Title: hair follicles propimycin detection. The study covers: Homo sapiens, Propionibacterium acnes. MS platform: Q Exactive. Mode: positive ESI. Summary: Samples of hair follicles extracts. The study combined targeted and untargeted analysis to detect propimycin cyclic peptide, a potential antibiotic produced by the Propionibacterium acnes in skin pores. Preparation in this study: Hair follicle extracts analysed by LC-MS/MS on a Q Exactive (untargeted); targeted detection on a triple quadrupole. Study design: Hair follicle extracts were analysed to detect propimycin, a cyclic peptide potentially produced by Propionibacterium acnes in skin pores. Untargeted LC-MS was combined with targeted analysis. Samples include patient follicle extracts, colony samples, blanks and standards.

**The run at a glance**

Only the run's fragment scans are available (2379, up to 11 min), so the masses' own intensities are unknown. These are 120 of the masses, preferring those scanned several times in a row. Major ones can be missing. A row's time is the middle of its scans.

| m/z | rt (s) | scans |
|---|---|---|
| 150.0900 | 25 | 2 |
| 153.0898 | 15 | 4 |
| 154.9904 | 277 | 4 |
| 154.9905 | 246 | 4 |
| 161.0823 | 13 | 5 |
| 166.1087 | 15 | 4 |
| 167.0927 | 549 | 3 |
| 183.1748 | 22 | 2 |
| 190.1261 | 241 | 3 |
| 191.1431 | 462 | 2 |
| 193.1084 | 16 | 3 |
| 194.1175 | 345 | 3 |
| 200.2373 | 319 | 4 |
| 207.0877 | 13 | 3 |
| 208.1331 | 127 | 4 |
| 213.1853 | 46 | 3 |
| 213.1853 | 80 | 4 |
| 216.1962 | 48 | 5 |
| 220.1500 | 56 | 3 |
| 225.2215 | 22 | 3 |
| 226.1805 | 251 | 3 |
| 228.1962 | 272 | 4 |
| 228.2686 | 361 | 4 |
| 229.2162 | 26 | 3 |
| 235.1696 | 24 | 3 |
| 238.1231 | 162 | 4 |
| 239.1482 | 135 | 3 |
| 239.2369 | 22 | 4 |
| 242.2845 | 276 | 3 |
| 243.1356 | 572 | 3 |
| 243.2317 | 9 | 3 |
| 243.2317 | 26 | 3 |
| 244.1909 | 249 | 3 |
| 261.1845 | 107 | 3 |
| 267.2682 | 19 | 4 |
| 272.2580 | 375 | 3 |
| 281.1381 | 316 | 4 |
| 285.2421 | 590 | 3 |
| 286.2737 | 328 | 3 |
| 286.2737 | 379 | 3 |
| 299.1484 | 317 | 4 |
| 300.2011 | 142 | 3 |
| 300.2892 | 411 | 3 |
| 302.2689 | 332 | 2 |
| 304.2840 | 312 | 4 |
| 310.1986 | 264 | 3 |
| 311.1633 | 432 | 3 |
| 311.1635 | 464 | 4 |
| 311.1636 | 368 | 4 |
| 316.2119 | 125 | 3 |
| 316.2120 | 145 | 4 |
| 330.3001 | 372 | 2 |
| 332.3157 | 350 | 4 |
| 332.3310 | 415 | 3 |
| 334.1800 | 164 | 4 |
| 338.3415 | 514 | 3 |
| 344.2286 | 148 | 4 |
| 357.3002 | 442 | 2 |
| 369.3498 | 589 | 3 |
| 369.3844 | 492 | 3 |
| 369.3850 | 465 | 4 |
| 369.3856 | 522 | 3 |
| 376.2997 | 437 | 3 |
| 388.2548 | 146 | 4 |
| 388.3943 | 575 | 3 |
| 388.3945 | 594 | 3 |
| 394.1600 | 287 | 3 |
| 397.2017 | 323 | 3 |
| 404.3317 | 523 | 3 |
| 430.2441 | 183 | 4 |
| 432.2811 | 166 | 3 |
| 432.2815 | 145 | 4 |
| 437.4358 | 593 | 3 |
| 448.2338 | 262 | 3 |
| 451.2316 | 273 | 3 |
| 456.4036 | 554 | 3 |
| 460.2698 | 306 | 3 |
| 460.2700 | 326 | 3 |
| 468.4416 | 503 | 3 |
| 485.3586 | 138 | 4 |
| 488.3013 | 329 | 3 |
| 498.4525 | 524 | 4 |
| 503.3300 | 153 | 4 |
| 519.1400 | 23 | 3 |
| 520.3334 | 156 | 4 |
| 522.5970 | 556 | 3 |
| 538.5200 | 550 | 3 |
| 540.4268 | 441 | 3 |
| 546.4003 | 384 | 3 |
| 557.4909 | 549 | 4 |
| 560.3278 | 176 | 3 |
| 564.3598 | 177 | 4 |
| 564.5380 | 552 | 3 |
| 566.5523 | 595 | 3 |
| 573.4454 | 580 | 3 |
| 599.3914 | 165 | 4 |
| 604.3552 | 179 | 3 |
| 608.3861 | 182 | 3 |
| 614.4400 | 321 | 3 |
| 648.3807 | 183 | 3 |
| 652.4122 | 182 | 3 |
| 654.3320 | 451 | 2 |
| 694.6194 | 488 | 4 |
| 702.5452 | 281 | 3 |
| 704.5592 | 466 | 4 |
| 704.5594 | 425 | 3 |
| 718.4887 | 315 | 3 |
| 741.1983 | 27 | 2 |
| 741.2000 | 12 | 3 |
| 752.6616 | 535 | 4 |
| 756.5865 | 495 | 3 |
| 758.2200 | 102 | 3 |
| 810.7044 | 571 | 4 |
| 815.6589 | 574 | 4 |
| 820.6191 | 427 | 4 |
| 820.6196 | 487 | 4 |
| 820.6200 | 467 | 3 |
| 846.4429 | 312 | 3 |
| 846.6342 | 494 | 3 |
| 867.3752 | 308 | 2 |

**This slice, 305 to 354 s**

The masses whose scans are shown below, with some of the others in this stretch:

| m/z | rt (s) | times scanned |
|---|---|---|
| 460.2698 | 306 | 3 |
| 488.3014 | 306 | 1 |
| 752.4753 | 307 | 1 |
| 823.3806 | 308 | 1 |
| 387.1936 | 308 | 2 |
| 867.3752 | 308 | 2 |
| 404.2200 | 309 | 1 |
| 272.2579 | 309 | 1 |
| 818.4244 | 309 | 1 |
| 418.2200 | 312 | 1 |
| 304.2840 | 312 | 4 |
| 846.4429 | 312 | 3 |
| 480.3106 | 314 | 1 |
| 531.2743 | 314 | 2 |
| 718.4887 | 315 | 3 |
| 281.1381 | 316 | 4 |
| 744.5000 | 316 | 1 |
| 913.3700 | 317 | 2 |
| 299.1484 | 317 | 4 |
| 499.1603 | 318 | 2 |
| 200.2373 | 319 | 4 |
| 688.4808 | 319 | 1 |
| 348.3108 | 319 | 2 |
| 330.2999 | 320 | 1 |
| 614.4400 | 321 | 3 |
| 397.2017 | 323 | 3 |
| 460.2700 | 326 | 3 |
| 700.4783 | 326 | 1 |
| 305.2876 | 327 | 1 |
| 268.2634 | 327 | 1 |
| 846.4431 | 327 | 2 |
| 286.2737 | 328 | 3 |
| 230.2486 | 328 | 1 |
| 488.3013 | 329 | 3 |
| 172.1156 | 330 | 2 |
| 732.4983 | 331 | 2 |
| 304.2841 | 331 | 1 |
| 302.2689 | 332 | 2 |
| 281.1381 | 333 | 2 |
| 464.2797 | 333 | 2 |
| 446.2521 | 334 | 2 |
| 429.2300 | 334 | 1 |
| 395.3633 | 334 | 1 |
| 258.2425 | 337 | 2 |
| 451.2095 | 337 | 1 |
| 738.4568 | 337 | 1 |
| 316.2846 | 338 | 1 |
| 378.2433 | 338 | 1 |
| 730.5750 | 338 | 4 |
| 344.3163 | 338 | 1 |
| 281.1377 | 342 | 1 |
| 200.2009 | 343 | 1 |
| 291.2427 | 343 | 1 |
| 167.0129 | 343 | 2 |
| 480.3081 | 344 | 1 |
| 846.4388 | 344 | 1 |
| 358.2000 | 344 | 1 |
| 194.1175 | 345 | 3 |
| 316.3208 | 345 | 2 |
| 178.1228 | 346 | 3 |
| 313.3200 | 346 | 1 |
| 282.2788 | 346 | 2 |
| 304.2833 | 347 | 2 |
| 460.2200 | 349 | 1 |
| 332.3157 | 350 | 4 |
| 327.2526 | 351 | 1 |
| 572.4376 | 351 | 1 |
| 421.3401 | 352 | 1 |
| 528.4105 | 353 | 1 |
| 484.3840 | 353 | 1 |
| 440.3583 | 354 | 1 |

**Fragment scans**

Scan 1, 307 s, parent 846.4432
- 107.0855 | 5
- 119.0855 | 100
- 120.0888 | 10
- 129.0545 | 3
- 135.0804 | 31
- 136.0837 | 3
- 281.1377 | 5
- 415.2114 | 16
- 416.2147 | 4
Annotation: Tentative composition C48H64NO12+. This ion alone may not settle the call. (p = 0.54).
Peak formulas, by exact mass:
107.0855 C8H11+
119.0855 C9H11+
135.0804 C9H11O+
281.1377 C15H21O5+
415.2114 C24H31O6+

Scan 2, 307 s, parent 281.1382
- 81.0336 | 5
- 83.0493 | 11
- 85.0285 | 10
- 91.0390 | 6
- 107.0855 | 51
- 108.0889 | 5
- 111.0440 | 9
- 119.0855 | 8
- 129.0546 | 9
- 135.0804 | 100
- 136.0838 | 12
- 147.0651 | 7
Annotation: The ion is C15H21O5+. (p = 0.99).
Candidates for C15H22O6 [M+H-H2O]+, with the chance of each:
Cc1ccc(C2OC(CO)C(O)C(C(O)CO)O2)cc1C (0.09)
Cc1ccc(C2OCC(O)C(C(O)C(O)CO)O2)c(C)c1 (0.05)
something else (0.86)
Peak formulas, by exact mass:
81.0336 C5H5O+
83.0493 C5H7O+ (loss of C10H14O4)
85.0285 C4H5O2+ (loss of C11H16O3)
91.0390 C3H7O3+ (loss of C12H14O2)
107.0855 C8H11+ (loss of C7H10O5)
111.0440 C6H7O2+ (loss of C9H14O3)
119.0855 C9H11+ (loss of C6H10O5)
129.0546 C6H9O3+ (loss of C9H12O2)
135.0804 C9H11O+ (loss of C6H10O4)
147.0651 C6H11O4+ (loss of C9H10O)

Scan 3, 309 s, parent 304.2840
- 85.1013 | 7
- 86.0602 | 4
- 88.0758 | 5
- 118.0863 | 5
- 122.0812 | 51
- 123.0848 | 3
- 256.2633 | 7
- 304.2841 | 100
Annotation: [M+H]+ of C17H37NO3; a weak lead is N,N-bis(2-hydroxyethyl)tridecan-1-amine oxide, CCCCCCCCCCCCC[N+]([O-])(CCO)CCO or something close to it. (p = 0.65). Likely class: Organonitrogen compounds.
Peak formulas, by exact mass:
85.1013 C6H13+
86.0602 C4H8NO+
88.0758 C4H10NO+
118.0863 C5H12NO2+ (loss of C12H26O)
122.0812 C4H12NO3+ (loss of C13H26)
256.2633 C16H34NO+ (loss of CH4O2)
304.2841 C17H38NO3+ (precursor)

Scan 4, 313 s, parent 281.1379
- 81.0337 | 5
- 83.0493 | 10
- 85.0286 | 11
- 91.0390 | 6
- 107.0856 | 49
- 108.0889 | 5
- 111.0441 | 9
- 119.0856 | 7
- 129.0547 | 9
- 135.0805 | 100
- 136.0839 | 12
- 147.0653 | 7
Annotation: The ion is C15H21O5+. (p = 0.99).
Candidates for C15H22O6 [M+H-H2O]+, with the chance of each:
Cc1ccc(C2OC(CO)C(O)C(C(O)CO)O2)cc1C (0.09)
Cc1ccc(C2OCC(O)C(C(O)C(O)CO)O2)c(C)c1 (0.05)
something else (0.86)
Peak formulas, by exact mass:
81.0337 C5H5O+
83.0493 C5H7O+ (loss of C10H14O4)
85.0286 C4H5O2+ (loss of C11H16O3)
91.0390 C3H7O3+ (loss of C12H14O2)
107.0856 C8H11+ (loss of C7H10O5)
111.0441 C6H7O2+ (loss of C9H14O3)
119.0856 C9H11+ (loss of C6H10O5)
129.0547 C6H9O3+ (loss of C9H12O2)
135.0805 C9H11O+ (loss of C6H10O4)
147.0653 C6H11O4+ (loss of C9H10O)

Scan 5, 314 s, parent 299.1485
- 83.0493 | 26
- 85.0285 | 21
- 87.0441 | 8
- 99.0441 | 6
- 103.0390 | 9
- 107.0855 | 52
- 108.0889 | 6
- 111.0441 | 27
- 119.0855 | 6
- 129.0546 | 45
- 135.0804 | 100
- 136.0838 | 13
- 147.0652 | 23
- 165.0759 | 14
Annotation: Ion C15H23O6+, likely [M+H]+ of C15H22O6; structure open. (p = 0.98).
Candidates for C15H22O6 [M+H]+, with the chance of each:
Cc1ccc(C2OCC(O)C(C(O)C(O)CO)O2)cc1C (0.09)
Cc1ccc(C2OC(CO)C(O)C(C(O)CO)O2)cc1C (0.08)
Cc1ccc(C2OCC(O)C(C(O)C(O)CO)O2)c(C)c1 (0.06)
something else (0.77)
Peak formulas, by exact mass:
83.0493 C5H7O+
85.0285 C4H5O2+
87.0441 C4H7O2+
99.0441 C5H7O2+
103.0390 C4H7O3+ (loss of C11H16O3)
107.0855 C8H11+ (loss of C7H12O6)
111.0441 C6H7O2+ (loss of C9H16O4)
119.0855 C9H11+ (loss of C6H12O6)
129.0546 C6H9O3+ (loss of C9H14O3)
135.0804 C9H11O+ (loss of C6H12O5)
147.0652 C6H11O4+ (loss of C9H12O2)
165.0759 C6H13O5+ (loss of C9H10O)

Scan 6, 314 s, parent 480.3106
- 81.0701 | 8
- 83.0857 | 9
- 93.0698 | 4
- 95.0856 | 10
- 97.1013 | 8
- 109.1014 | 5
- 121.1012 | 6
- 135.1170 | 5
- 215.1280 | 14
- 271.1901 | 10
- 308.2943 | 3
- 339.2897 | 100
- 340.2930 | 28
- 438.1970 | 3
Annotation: Fragments are those of a lysophosphatidylethanolamine. Mass fits LPE 18:1, C23H46NO7P, as [M+H]+.
Peak formulas, by exact mass:
81.0701 C6H9+
83.0857 C6H11+
95.0856 C7H11+
97.1013 C7H13+
109.1014 C8H13+
121.1012 C9H13+
135.1170 C10H15+
215.1280 C11H19O4+
271.1901 C15H27O4+
339.2897 C21H39O3+ (loss of C2H8NO4P)

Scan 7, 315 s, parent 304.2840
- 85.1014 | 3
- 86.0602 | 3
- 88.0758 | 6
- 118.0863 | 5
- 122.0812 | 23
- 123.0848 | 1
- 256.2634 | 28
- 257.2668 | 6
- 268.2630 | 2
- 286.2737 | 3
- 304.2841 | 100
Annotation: The ion is C17H38NO3+. (p = 1.00). Likely class: Organonitrogen compounds.
Peak formulas, by exact mass:
85.1014 C6H13+
86.0602 C4H8NO+
88.0758 C4H10NO+
118.0863 C5H12NO2+ (loss of C12H26O)
122.0812 C4H12NO3+ (loss of C13H26)
256.2634 C16H34NO+ (loss of CH4O2)
268.2630 C17H34NO+ (loss of 2 H2O)
286.2737 C17H36NO2+ (loss of H2O)
304.2841 C17H38NO3+ (precursor)

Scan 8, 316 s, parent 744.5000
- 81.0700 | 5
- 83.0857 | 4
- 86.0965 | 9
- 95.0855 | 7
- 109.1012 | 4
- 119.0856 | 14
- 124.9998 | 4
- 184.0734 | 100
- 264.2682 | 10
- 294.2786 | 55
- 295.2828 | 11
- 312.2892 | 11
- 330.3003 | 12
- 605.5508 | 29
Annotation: Small ions: 119.0856 C9H11+, 95.0855 C7H11+, 86.0965 C5H12N+.

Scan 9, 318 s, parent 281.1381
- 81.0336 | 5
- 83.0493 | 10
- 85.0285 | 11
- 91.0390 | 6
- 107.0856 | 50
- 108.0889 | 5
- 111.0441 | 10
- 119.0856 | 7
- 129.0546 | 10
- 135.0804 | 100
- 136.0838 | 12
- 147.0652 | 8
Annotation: The ion is C15H21O5+. (p = 0.99).
Candidates for C15H22O6 [M+H-H2O]+, with the chance of each:
Cc1ccc(C2OC(CO)C(O)C(C(O)CO)O2)cc1C (0.09)
Cc1ccc(C2OCC(O)C(C(O)C(O)CO)O2)c(C)c1 (0.05)
something else (0.86)
Peak formulas, by exact mass:
81.0336 C5H5O+
83.0493 C5H7O+ (loss of C10H14O4)
85.0285 C4H5O2+ (loss of C11H16O3)
91.0390 C3H7O3+ (loss of C12H14O2)
107.0856 C8H11+ (loss of C7H10O5)
111.0441 C6H7O2+ (loss of C9H14O3)
119.0856 C9H11+ (loss of C6H10O5)
129.0546 C6H9O3+ (loss of C9H12O2)
135.0804 C9H11O+ (loss of C6H10O4)
147.0652 C6H11O4+ (loss of C9H10O)

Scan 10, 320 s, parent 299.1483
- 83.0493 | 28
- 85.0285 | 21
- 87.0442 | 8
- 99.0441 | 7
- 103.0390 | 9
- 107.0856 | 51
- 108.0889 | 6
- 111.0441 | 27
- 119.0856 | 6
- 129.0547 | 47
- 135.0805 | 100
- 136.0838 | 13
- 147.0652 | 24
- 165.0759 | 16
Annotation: Ion C15H23O6+, likely [M+H]+ of C15H22O6; structure open. (p = 0.97).
Candidates for C15H22O6 [M+H]+, with the chance of each:
Cc1ccc(C2OCC(O)C(C(O)C(O)CO)O2)cc1C (0.09)
Cc1ccc(C2OC(CO)C(O)C(C(O)CO)O2)cc1C (0.08)
Cc1ccc(C2OCC(O)C(C(O)C(O)CO)O2)c(C)c1 (0.06)
something else (0.77)
Peak formulas, by exact mass:
83.0493 C5H7O+
85.0285 C4H5O2+
87.0442 C4H7O2+
99.0441 C5H7O2+
103.0390 C4H7O3+ (loss of C11H16O3)
107.0856 C8H11+ (loss of C7H12O6)
111.0441 C6H7O2+ (loss of C9H16O4)
119.0856 C9H11+ (loss of C6H12O6)
129.0547 C6H9O3+ (loss of C9H14O3)
135.0805 C9H11O+ (loss of C6H12O5)
147.0652 C6H11O4+ (loss of C9H12O2)
165.0759 C6H13O5+ (loss of C9H10O)

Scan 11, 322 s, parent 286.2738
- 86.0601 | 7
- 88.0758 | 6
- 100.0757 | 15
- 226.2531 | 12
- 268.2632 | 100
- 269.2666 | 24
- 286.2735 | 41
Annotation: The ion is C17H36NO2+. (p = 1.00).
Peak formulas, by exact mass:
86.0601 C4H8NO+
88.0758 C4H10NO+ (loss of C13H26O)
100.0757 C5H10NO+ (loss of C12H26O)
226.2531 C15H32N+ (loss of C2H4O2)
268.2632 C17H34NO+ (loss of H2O)
286.2735 C17H36NO2+ (precursor)

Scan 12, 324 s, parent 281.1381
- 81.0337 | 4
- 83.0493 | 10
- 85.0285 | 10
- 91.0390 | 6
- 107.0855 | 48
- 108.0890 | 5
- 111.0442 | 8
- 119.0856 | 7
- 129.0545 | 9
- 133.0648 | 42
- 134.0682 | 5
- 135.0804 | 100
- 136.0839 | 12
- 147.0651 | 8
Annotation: The ion is C15H21O5+. (p = 0.99).
Candidates for C15H22O6 [M+H-H2O]+, with the chance of each:
Cc1ccc(C2OC(CO)C(O)C(C(O)CO)O2)cc1C (0.09)
Cc1ccc(C2OCC(O)C(C(O)C(O)CO)O2)c(C)c1 (0.05)
something else (0.86)
Peak formulas, by exact mass:
81.0337 C5H5O+
83.0493 C5H7O+ (loss of C10H14O4)
85.0285 C4H5O2+ (loss of C11H16O3)
91.0390 C3H7O3+ (loss of C12H14O2)
107.0855 C8H11+ (loss of C7H10O5)
111.0442 C6H7O2+ (loss of C9H14O3)
119.0856 C9H11+ (loss of C6H10O5)
129.0545 C6H9O3+ (loss of C9H12O2)
133.0648 C9H9O+ (loss of C6H12O4)
135.0804 C9H11O+ (loss of C6H10O4)
147.0651 C6H11O4+ (loss of C9H10O)

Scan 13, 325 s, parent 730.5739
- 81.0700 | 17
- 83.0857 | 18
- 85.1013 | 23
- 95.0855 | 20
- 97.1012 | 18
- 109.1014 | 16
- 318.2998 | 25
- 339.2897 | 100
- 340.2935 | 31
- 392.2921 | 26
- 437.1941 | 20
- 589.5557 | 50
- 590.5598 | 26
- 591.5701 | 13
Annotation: The ion is C41H81NO7P+. (p = 0.99).
Peak formulas, by exact mass:
81.0700 C6H9+
83.0857 C6H11+
85.1013 C6H13+
95.0855 C7H11+
97.1012 C7H13+
109.1014 C8H13+
318.2998 C18H40NO3+
339.2897 C21H39O3+
589.5557 C39H73O3+ (loss of C2H8NO4P)
590.5598 C35H77NO3P+ (loss of C6H4O4)
591.5701 C39H75O3+ (loss of C2H6NO4P)

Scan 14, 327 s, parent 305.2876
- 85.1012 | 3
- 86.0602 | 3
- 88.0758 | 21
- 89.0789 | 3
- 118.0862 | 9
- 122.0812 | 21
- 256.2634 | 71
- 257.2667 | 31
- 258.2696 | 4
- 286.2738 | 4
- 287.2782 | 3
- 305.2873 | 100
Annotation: [M+H]+ of C17H37NO3; a weak lead is N,N-bis(2-hydroxyethyl)tridecan-1-amine oxide, CCCCCCCCCCCCC[N+]([O-])(CCO)CCO or something close to it. What was isolated is the M+1 isotope of that ion. (p = 0.54)

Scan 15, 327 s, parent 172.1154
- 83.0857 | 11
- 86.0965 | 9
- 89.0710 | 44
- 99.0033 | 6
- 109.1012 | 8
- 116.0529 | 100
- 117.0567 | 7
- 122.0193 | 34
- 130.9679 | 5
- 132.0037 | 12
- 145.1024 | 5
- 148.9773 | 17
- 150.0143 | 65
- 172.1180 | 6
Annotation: Tentative composition C9H18NS+.

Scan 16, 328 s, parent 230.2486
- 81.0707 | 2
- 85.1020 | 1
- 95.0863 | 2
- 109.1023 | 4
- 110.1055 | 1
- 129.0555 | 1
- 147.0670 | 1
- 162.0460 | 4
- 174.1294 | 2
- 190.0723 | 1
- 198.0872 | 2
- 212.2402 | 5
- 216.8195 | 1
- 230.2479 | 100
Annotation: Tentative composition C14H32NO+. A better scan would help confirm this.

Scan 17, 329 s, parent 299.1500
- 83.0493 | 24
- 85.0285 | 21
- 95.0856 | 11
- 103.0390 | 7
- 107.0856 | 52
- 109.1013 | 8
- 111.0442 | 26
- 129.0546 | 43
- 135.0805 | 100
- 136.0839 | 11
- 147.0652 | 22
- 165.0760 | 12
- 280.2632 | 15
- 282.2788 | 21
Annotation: Ion C15H23O6+, likely [M+H]+ of C15H22O6; structure open. (p = 0.95).
Candidates for C15H22O6 [M+H]+, with the chance of each:
Cc1ccc(C2OCC(O)C(C(O)C(O)CO)O2)cc1C (0.09)
Cc1ccc(C2OC(CO)C(O)C(C(O)CO)O2)cc1C (0.08)
Cc1ccc(C2OCC(O)C(C(O)C(O)CO)O2)c(C)c1 (0.06)
something else (0.77)
Peak formulas, by exact mass:
83.0493 C5H7O+
85.0285 C4H5O2+
95.0856 C7H11+
103.0390 C4H7O3+ (loss of C11H16O3)
107.0856 C8H11+ (loss of C7H12O6)
109.1013 C8H13+ (loss of C7H10O6)
111.0442 C6H7O2+ (loss of C9H16O4)
129.0546 C6H9O3+ (loss of C9H14O3)
135.0805 C9H11O+ (loss of C6H12O5)
147.0652 C6H11O4+ (loss of C9H12O2)
165.0760 C6H13O5+ (loss of C9H10O)

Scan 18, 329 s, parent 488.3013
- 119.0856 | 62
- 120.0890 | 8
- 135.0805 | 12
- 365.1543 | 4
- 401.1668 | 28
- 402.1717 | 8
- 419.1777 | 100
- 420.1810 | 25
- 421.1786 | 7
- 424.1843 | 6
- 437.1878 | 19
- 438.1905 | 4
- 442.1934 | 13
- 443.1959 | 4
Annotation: The ion is C28H42NO6+. A better scan would help confirm this. Some main peaks are unassigned, so the spectrum may be mixed.

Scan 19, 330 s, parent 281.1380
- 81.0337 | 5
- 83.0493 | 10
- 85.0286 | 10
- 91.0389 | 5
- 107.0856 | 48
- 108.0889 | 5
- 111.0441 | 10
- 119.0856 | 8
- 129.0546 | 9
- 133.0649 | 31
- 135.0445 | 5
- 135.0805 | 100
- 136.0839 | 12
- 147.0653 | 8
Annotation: The ion is C15H21O5+. (p = 0.99).
Candidates for C15H22O6 [M+H-H2O]+, with the chance of each:
Cc1ccc(C2OC(CO)C(O)C(C(O)CO)O2)cc1C (0.09)
Cc1ccc(C2OCC(O)C(C(O)C(O)CO)O2)c(C)c1 (0.05)
something else (0.86)
Peak formulas, by exact mass:
81.0337 C5H5O+
83.0493 C5H7O+ (loss of C10H14O4)
85.0286 C4H5O2+ (loss of C11H16O3)
91.0389 C3H7O3+ (loss of C12H14O2)
107.0856 C8H11+ (loss of C7H10O5)
111.0441 C6H7O2+ (loss of C9H14O3)
119.0856 C9H11+ (loss of C6H10O5)
129.0546 C6H9O3+ (loss of C9H12O2)
133.0649 C9H9O+ (loss of C6H12O4)
135.0445 C8H7O2+ (loss of C7H14O3)
135.0805 C9H11O+ (loss of C6H10O4)
147.0653 C6H11O4+ (loss of C9H10O)

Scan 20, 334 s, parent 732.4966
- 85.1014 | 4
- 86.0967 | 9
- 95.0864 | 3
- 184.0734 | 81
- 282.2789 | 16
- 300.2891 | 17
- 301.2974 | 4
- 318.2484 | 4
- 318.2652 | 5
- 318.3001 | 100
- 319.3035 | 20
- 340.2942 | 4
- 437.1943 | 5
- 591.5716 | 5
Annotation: [M+H]+ of PC O-34:8, C42H70NO7P (rule-based lipid annotation).
Peak formulas, by exact mass:
86.0967 C5H12N+
184.0734 C5H15NO4P+
282.2789 C18H36NO+
300.2891 C18H38NO2+
318.2652 C17H36NO4+
318.3001 C18H40NO3+

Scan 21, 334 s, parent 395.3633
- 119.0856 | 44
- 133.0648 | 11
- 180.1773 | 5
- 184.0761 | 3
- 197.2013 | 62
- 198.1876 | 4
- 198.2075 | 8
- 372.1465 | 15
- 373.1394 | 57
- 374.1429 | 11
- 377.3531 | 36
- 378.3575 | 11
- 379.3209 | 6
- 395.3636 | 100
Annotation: Mass differences fit H2O to 377.3531. Small ions: 119.0856 C9H11+.

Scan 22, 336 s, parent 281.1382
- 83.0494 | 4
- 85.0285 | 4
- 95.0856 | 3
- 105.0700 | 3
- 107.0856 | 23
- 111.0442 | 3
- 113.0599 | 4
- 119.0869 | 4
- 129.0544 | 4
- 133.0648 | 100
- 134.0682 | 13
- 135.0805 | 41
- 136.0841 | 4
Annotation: The ion is C15H21O5+. (p = 0.99).
Peak formulas, by exact mass:
85.0285 C4H5O2+ (loss of C11H16O3)
107.0856 C8H11+ (loss of C7H10O5)
133.0648 C9H9O+ (loss of C6H12O4)
135.0805 C9H11O+ (loss of C6H10O4)

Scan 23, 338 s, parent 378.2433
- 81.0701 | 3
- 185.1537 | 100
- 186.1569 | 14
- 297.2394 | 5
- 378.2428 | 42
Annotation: Ion C25H32NO2+, likely [M]+ of C25H32NO2; structure open. (p = 0.71).
Candidates for C25H32NO2 [M]+, with the chance of each:
CCCCCCCCC(=O)OCC[n+]1c2ccccc2c(C)c2ccccc21 (in silico) (0.15)
something else (0.85)
Peak formulas, by exact mass:
185.1537 C11H21O2+ (loss of C14H11N)
378.2428 C25H32NO2+ (precursor)

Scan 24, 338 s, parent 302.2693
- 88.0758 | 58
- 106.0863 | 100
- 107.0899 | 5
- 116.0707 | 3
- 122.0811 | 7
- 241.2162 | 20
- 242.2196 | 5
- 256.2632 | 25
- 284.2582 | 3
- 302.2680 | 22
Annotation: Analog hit: Lauryl diethanolamide | CCCCCCCCCCCC(=O)N(CCO)CCO | [M+H]+ | delta +14.0157 | +CH2. Formula C17H35NO3, [M+H]+. Treat the relationship as a lead only.
Peak formulas, by exact mass:
88.0758 C4H10NO+
106.0863 C4H12NO2+ (loss of C13H24O)
241.2162 C15H29O2+ (loss of C2H7NO)
284.2582 C17H34NO2+ (loss of H2O)
302.2680 C17H36NO3+ (precursor)

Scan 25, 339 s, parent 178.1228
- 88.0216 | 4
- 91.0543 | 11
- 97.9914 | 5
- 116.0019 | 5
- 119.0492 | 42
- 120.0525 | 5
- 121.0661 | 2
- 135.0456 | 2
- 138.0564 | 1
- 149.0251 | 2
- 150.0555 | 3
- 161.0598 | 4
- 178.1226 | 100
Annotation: The ion is C11H16NO+. (p = 1.00).
Peak formulas, by exact mass:
91.0543 C7H7+ (loss of C4H9NO)
119.0492 C8H7O+ (loss of C3H9N)
178.1226 C11H16NO+ (precursor)

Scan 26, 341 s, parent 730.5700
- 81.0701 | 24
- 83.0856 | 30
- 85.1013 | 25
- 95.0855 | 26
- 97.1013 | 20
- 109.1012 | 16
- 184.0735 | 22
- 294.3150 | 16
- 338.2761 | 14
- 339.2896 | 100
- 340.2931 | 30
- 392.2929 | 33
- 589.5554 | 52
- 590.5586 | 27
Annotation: The ion is C41H81NO7P+. (p = 0.99). Likely class: Glycerophospholipids.
Peak formulas, by exact mass:
81.0701 C6H9+
83.0856 C6H11+
85.1013 C6H13+
95.0855 C7H11+
97.1013 C7H13+
109.1012 C8H13+
184.0735 C5H15NO4P+
294.3150 C20H40N+
339.2896 C21H39O3+
589.5554 C39H73O3+ (loss of C2H8NO4P)

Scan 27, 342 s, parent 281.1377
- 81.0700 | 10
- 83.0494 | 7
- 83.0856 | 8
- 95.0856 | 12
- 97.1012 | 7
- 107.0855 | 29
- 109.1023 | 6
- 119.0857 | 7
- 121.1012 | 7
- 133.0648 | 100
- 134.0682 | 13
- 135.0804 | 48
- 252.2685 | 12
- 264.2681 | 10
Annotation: Tentative composition C15H21O5+. (p = 0.73).
Peak formulas, by exact mass:
81.0700 C6H9+
83.0494 C5H7O+ (loss of C10H14O4)
83.0856 C6H11+ (loss of C9H10O5)
95.0856 C7H11+ (loss of C8H10O5)
97.1012 C7H13+ (loss of C8H8O5)
107.0855 C8H11+ (loss of C7H10O5)
109.1023 C8H13+ (loss of C7H8O5)
119.0857 C9H11+ (loss of C6H10O5)
121.1012 C9H13+ (loss of C6H8O5)
133.0648 C9H9O+ (loss of C6H12O4)
135.0804 C9H11O+ (loss of C6H10O4)

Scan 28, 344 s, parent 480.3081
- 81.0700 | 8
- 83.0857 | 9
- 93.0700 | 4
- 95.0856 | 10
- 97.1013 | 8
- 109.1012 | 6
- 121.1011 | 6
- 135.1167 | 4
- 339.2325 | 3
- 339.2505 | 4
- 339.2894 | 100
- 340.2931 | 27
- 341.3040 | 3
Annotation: Fragments are those of a lysophosphatidylethanolamine. Mass fits LPE 18:1, C23H46NO7P, as [M+H]+. The chain is known only by its carbons and double bonds.
Peak formulas, by exact mass:
81.0700 C6H9+
83.0857 C6H11+
95.0856 C7H11+
97.1013 C7H13+
109.1012 C8H13+
121.1011 C9H13+
135.1167 C10H15+
339.2894 C21H39O3+ (loss of C2H8NO4P)

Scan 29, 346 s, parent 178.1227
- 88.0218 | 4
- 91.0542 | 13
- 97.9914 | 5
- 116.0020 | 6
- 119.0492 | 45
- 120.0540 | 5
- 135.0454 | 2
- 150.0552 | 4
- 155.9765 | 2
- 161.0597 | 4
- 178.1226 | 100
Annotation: The ion is C11H16NO+. (p = 1.00).
Peak formulas, by exact mass:
91.0542 C7H7+ (loss of C4H9NO)
119.0492 C8H7O+ (loss of C3H9N)
178.1226 C11H16NO+ (precursor)

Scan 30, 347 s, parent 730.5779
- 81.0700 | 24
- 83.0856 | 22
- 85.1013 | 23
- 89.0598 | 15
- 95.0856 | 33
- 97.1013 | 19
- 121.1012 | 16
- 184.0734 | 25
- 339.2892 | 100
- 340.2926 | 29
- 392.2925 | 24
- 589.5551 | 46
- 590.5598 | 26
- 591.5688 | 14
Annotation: The ion is C41H81NO7P+. (p = 0.99).
Peak formulas, by exact mass:
81.0700 C6H9+
83.0856 C6H11+
85.1013 C6H13+
95.0856 C7H11+
97.1013 C7H13+
121.1012 C9H13+
184.0734 C5H15NO4P+
339.2892 C21H39O3+
589.5551 C39H73O3+ (loss of C2H8NO4P)
590.5598 C35H77NO3P+ (loss of C6H4O4)
591.5688 C39H75O3+ (loss of C2H6NO4P)

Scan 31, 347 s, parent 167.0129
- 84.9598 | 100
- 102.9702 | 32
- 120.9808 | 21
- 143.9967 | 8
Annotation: Reads as inorganic or metal-containing ion. (p = 0.80)

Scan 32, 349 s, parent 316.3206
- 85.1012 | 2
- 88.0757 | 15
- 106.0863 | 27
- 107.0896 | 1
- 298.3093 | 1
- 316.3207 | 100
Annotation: The ion is C19H42NO2+. (p = 1.00).
Peak formulas, by exact mass:
85.1012 C6H13+
298.3093 C19H40NO+ (loss of H2O)
316.3207 C19H42NO2+ (precursor)

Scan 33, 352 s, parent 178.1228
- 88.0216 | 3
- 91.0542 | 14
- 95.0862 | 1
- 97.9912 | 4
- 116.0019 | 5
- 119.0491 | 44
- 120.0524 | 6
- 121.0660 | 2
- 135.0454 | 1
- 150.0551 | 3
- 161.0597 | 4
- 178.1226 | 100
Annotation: The ion is C11H16NO+. (p = 1.00).
Peak formulas, by exact mass:
91.0542 C7H7+ (loss of C4H9NO)
119.0491 C8H7O+ (loss of C3H9N)
178.1226 C11H16NO+ (precursor)

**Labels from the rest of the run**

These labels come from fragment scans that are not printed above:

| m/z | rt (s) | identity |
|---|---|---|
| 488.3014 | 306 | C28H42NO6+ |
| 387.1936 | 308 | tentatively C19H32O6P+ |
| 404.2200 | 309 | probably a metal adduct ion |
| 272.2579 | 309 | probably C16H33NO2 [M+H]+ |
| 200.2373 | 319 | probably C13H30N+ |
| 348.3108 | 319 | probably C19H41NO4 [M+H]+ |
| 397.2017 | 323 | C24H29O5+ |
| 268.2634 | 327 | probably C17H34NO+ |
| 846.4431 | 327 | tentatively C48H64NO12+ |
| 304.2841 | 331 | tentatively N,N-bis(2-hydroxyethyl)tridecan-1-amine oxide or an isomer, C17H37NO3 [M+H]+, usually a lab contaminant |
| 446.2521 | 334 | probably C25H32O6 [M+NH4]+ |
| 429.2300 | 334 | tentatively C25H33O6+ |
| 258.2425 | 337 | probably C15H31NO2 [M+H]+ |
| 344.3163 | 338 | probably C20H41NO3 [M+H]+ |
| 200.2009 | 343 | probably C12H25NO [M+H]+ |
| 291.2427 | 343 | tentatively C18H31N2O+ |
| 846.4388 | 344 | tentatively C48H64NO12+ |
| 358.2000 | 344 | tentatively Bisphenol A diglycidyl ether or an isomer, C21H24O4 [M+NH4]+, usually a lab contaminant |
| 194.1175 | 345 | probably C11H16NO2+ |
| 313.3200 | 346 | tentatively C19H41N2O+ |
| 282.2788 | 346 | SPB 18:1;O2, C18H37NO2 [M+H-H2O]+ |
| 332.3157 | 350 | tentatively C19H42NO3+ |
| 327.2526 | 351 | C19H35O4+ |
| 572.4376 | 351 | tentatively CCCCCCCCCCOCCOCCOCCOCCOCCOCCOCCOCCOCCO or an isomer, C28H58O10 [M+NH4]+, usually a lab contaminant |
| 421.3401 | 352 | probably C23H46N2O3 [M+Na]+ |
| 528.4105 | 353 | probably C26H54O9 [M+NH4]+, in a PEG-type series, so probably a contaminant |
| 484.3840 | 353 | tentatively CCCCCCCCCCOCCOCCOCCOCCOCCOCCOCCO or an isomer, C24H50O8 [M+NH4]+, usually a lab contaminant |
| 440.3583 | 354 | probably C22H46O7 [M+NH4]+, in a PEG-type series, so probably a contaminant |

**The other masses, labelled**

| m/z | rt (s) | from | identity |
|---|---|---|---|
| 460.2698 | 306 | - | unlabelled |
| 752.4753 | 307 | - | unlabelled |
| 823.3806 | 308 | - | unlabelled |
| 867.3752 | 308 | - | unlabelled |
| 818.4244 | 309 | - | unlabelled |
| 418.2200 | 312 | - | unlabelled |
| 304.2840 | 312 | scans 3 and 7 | tentatively N,N-bis(2-hydroxyethyl)tridecan-1-amine oxide or an isomer, C17H37NO3 [M+H]+, usually a lab contaminant |
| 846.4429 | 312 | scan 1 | tentatively C48H64NO12+ |
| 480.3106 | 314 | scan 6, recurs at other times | LPE 18:1, C23H46NO7P [M+H]+ (perhaps background, or a peak's tail) |
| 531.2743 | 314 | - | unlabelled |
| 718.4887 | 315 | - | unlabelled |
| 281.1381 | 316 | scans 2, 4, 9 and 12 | C15H21O5+ |
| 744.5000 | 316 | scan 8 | unlabelled |
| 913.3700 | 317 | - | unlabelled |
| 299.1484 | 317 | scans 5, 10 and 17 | probably C15H22O6 [M+H]+ |
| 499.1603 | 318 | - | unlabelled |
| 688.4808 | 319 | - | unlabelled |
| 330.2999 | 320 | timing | probably [M+H-H2O]+ of the molecule that gives 348.3108 (C19H41NO4) |
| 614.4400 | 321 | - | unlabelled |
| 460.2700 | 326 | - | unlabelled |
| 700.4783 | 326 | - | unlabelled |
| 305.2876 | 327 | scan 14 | perhaps an isotope peak of C17H38NO3+ |
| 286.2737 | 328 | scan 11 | C17H36NO2+ |
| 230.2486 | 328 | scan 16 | tentatively C14H32NO+ |
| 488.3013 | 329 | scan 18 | probably C28H42NO6+ (the spectrum may be mixed) |
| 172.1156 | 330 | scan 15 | tentatively C9H18NS+ |
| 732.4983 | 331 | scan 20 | PC O-34:8, C42H70NO7P [M+H]+ |
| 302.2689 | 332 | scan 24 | probably C17H35NO3 [M+H]+ |
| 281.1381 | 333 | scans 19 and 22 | C15H21O5+ |
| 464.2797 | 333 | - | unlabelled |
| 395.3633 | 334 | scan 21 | unlabelled |
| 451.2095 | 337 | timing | probably [M+Na]+ of the molecule that gives 446.2521 (C25H32O6) |
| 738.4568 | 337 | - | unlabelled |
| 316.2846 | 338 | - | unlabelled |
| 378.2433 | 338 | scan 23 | probably C25H32NO2 [M]+ |
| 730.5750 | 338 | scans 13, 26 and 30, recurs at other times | C41H81NO7P+ (perhaps background, or a peak's tail) |
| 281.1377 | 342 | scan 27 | tentatively C15H21O5+ |
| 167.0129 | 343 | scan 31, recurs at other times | probably an inorganic or metal-containing ion (perhaps background, or a peak's tail) |
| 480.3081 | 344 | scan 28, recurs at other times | LPE 18:1, C23H46NO7P [M+H]+ (perhaps background, or a peak's tail) |
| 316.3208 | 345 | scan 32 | C19H42NO2+ |
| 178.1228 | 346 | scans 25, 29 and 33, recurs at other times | C11H16NO+ (perhaps background, or a peak's tail) |
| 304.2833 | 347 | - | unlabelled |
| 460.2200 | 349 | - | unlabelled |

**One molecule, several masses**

- At 319 s, 2 masses probably come from one molecule, C19H41NO4: 348.3108 [M+H]+ and 330.2999 [M+H-H2O]+.
- At 334 s, 2 masses probably come from one molecule, C25H32O6: 446.2521 [M+NH4]+ and 451.2095 [M+Na]+.